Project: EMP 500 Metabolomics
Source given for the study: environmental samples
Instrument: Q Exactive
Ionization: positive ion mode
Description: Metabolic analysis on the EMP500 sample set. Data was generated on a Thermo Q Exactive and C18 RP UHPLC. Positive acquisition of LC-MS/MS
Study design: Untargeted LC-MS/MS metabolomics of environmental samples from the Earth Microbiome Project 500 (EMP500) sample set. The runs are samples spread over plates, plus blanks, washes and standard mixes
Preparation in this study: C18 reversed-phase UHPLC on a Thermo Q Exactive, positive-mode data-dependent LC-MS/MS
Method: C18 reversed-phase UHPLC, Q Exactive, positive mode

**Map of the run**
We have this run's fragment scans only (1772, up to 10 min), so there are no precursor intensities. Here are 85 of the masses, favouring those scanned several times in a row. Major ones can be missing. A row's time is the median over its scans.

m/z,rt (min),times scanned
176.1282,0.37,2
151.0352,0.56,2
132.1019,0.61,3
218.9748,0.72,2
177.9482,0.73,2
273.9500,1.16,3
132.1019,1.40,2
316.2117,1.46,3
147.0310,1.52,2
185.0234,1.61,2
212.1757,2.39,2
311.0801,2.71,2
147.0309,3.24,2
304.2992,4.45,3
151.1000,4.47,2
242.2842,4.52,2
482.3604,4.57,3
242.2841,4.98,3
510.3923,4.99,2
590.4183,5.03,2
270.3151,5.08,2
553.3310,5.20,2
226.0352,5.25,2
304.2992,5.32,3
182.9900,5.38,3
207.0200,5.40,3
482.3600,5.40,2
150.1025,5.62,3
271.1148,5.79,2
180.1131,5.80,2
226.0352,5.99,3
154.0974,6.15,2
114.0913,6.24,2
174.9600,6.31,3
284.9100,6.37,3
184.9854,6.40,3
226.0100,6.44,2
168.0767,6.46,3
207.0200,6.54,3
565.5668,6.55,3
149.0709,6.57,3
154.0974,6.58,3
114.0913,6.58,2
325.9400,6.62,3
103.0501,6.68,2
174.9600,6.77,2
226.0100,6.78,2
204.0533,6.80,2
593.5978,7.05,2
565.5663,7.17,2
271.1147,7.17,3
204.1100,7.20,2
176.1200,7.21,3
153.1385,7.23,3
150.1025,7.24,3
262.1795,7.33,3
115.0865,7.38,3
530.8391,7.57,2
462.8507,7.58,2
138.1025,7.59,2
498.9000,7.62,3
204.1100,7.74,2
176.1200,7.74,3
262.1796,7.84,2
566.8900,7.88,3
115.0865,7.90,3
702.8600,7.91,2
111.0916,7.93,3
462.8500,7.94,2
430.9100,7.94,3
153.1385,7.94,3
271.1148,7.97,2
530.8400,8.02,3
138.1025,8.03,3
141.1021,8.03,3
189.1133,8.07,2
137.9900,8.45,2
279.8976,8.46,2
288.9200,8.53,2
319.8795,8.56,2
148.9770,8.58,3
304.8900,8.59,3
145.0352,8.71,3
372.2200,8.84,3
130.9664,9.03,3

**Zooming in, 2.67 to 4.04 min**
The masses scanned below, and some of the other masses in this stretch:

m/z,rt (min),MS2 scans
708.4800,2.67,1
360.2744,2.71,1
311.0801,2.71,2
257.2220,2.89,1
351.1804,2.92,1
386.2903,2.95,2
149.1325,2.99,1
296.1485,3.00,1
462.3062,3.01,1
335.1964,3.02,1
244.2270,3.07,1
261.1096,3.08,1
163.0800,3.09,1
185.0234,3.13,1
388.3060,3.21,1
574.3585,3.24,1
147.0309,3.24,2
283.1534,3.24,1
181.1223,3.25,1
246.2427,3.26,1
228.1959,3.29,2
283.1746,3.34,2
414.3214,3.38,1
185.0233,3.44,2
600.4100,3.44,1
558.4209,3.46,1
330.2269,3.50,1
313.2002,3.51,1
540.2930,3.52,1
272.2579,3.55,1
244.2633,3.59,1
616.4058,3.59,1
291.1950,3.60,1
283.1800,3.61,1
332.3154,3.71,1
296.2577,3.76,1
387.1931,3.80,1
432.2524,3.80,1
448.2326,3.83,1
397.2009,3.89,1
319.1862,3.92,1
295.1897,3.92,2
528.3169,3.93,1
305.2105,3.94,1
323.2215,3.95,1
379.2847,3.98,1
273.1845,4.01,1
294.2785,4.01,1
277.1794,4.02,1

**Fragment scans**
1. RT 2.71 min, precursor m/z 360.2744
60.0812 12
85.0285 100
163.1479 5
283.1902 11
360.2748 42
Lipid: CAR 12:0;O (C19H37NO5, [M+H]+).
Peak assignments:
60.0812: C3H10N+
85.0285: C4H5O2+
163.1479: C12H19+
283.1902: C16H27O4+
360.2748: precursor

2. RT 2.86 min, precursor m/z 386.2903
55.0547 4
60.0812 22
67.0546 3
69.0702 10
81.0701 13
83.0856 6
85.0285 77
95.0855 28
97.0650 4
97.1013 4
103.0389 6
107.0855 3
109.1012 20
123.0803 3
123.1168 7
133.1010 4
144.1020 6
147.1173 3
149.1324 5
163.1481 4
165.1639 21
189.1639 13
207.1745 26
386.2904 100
Level 3: CAR 14:1;O | C21H39NO5 | [M+H]+. Only the carbons, unsaturation and extra oxygens of the chain are known.
Peak assignments:
55.0547: C4H7+
60.0812: C3H10N+
67.0546: C5H7+
69.0702: C5H9+
81.0701: C6H9+
83.0856: C6H11+
85.0285: C4H5O2+
95.0855: C7H11+
97.0650: C6H9O+
97.1013: C7H13+
103.0389: C4H7O3+
107.0855: C8H11+
109.1012: C8H13+
123.0803: C8H11O+
123.1168: C9H15+
133.1010: C10H13+
144.1020: C7H14NO2+
147.1173: C11H15+
149.1324: C11H17+
163.1481: C12H19+
165.1639: C12H21+
189.1639: C14H21+
207.1745: C14H23O+ loss of C7H17NO4
386.2904: precursor

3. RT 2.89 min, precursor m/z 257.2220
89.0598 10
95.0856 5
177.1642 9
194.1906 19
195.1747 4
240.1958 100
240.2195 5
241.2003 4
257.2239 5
Ion formula probably C14H29N2O2+.
Peak assignments:
95.0856: C7H11+ loss of C7H18N2O2
177.1642: C13H21+
194.1906: C13H24N+ loss of CH5NO2
195.1747: C13H23O+ loss of CH6N2O
240.1958: C14H26NO2+ loss of NH3
257.2239: precursor

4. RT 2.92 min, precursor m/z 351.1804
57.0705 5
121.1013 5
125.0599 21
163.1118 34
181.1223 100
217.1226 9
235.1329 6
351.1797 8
Ion formula probably C19H27O6+.
Peak assignments:
57.0705: C4H9+
121.1013: C9H13+
125.0599: C7H9O2+
163.1118: C11H15O+ loss of C8H12O5
181.1223: C11H17O2+ loss of C8H10O4
217.1226: C14H17O2+ loss of C5H10O4
235.1329: C14H19O3+ loss of C5H8O3
351.1797: precursor
Possible structures for C19H26O6 [M+H]+ (probability):
0.24 CC(=CC=C(O)C(=O)O)C(=O)CCC1C(=O)CCC2(C)C(O)CCC12
0.76 not listed

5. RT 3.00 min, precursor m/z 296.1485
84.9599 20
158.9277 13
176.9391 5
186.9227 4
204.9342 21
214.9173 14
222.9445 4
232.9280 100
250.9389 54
Ion formula probably C15H22NO5+. A better scan would help confirm this. Some main peaks are unassigned, so the spectrum may be mixed.

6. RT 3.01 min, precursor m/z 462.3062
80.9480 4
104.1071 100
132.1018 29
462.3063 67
Ion formula probably C23H44NO8+. A better scan would help confirm this.

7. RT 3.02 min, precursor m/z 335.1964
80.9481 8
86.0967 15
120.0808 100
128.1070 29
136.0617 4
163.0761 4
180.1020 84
[M+H]+ of C18H26N2O4; a weak lead is COC(=O)C(Cc1ccccc1)NC(=O)C(CC(C)C)NC(C)=O or something close to it. Class: Carboxylic acids and derivatives.
Peak assignments:
86.0967: C5H12N+
120.0808: C8H10N+
128.1070: C7H14NO+
163.0761: C10H11O2+ loss of C8H16N2O2
180.1020: C10H14NO2+ loss of C8H13NO2

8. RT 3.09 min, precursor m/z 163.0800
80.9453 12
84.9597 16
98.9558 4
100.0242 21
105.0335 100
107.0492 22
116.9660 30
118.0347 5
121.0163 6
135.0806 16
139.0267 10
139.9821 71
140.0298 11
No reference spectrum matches. Formula: undetermined.

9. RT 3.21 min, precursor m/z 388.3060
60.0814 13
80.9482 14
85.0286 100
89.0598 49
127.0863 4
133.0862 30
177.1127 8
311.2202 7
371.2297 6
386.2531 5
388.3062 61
Fragments are those of a acylcarnitine. Mass fits CAR 14:0;O, C21H41NO5, as [M+H]+. Only the carbons, unsaturation and extra oxygens of the chain are known.
Peak assignments:
60.0814: C3H10N+
85.0286: C4H5O2+
388.3062: precursor

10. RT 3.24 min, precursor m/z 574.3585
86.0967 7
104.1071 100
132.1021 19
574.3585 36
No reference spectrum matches. Candidate ion formulas, none certain: C29H52NO10+ 0.67. If C29H52NO10+: assigned ions: 132.1021 C6H14NO2+, 104.1071 C5H14NO+, 86.0967 C5H12N+.

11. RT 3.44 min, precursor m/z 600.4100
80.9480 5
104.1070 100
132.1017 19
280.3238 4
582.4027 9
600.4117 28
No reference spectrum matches. Candidate ion formulas, none certain: C32H58NO9+ 0.89. The first would be C32H57NO9 as [M+H]+. If C32H58NO9+: peaks explained: 582.4027 C32H56NO8+, 132.1017 C6H14NO2+, 104.1070 C5H14NO+.

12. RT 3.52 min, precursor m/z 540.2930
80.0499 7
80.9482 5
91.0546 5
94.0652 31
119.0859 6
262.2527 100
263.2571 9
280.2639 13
Ion formula probably C24H47NO10P+.
Peak assignments:
80.0499: C5H6N+
91.0546: C7H7+
94.0652: C6H8N+
119.0859: C9H11+
262.2527: C18H32N+
280.2639: C18H34NO+

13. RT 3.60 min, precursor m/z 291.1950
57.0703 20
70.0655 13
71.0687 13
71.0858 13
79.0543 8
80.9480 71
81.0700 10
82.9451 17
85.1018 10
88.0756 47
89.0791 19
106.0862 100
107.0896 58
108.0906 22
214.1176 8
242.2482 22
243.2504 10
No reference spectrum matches. Formula: undetermined. By mass alone: 88.0756 C4H10NO+, 85.1018 C6H13+, 81.0700 C6H9+, 79.0543 C6H7+, 71.0858 C5H11+, 70.0655 C4H8N+, 57.0703 C4H9+.

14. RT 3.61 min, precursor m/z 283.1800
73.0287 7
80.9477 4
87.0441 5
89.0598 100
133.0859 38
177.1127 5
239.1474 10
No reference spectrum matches. Candidate ion formulas, none certain: C10H27N4O3S+ 0.38. By mass alone: 133.0859 C6H13O3+, 89.0598 C4H9O2+, 73.0287 C3H5O2+. Often a marker: 133.0859 (polyethylene glycol unit), 89.0598 (polyethylene glycol unit); isomers are possible.

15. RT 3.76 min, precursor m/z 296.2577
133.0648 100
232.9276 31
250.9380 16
Ion formula probably C18H34NO2+. A better scan would help confirm this.
Peak assignments:
133.0648: C9H9O+

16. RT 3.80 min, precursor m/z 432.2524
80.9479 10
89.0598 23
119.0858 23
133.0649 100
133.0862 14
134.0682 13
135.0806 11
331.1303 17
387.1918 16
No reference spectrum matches. Candidate ion formulas, none certain: C20H38N3O5S+ 0.13. By mass alone: 135.0806 C9H11O+, 133.0862 C6H13O3+, 119.0858 C9H11+, 89.0598 C4H9O2+. Often a marker: 89.0598 (polyethylene glycol unit); isomers are possible.

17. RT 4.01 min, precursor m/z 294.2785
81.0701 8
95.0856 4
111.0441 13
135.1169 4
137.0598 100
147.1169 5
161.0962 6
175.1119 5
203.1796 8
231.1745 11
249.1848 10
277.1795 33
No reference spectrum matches. Formula: undetermined. By mass alone: 81.0701 C6H9+.

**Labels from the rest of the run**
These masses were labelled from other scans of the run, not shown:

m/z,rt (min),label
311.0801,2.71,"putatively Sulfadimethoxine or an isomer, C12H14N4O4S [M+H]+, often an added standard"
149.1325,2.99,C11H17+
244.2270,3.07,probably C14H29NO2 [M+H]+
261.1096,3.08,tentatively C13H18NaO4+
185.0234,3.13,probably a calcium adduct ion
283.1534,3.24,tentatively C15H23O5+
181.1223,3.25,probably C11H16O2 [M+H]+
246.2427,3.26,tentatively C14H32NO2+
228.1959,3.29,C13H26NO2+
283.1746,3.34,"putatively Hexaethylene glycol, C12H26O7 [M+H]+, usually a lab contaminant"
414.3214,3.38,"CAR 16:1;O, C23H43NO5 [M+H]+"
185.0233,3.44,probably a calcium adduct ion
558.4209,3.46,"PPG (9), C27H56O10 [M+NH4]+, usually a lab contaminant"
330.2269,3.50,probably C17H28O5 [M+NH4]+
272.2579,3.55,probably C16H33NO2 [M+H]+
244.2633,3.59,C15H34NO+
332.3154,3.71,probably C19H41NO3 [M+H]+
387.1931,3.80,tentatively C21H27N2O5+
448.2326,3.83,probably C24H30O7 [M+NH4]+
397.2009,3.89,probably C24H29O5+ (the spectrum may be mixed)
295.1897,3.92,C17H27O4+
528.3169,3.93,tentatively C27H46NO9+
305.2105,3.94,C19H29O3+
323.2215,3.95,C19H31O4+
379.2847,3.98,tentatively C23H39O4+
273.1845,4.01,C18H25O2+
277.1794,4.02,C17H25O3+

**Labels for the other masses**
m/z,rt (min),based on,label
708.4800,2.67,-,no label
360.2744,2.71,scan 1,"CAR 12:0;O, C19H37NO5 [M+H]+"
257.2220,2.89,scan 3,tentatively C14H29N2O2+
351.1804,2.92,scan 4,tentatively C19H27O6+
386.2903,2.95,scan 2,"CAR 14:1;O, C21H39NO5 [M+H]+"
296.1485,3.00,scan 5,tentatively C15H22NO5+ (the spectrum may be mixed)
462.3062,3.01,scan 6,tentatively C23H44NO8+
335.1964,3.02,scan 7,"tentatively COC(=O)C(Cc1ccccc1)NC(=O)C(CC(C)C)NC(C)=O or an isomer, C18H26N2O4 [M+H]+"
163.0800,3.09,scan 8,no label
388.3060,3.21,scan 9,"CAR 14:0;O, C21H41NO5 [M+H]+"
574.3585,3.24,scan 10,no label
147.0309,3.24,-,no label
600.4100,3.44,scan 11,no label
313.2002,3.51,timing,probably [M+H]+ of the molecule that gives 330.2269 (C17H28O5)
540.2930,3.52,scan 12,tentatively C24H47NO10P+
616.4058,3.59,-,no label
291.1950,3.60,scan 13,no label
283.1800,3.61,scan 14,no label
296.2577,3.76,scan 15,tentatively C18H34NO2+
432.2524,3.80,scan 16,no label
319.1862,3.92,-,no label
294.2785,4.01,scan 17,no label

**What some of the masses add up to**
- At 3.50 min, 2 masses probably come from one molecule, C17H28O5: 330.2269 [M+NH4]+ and 313.2002 [M+H]+.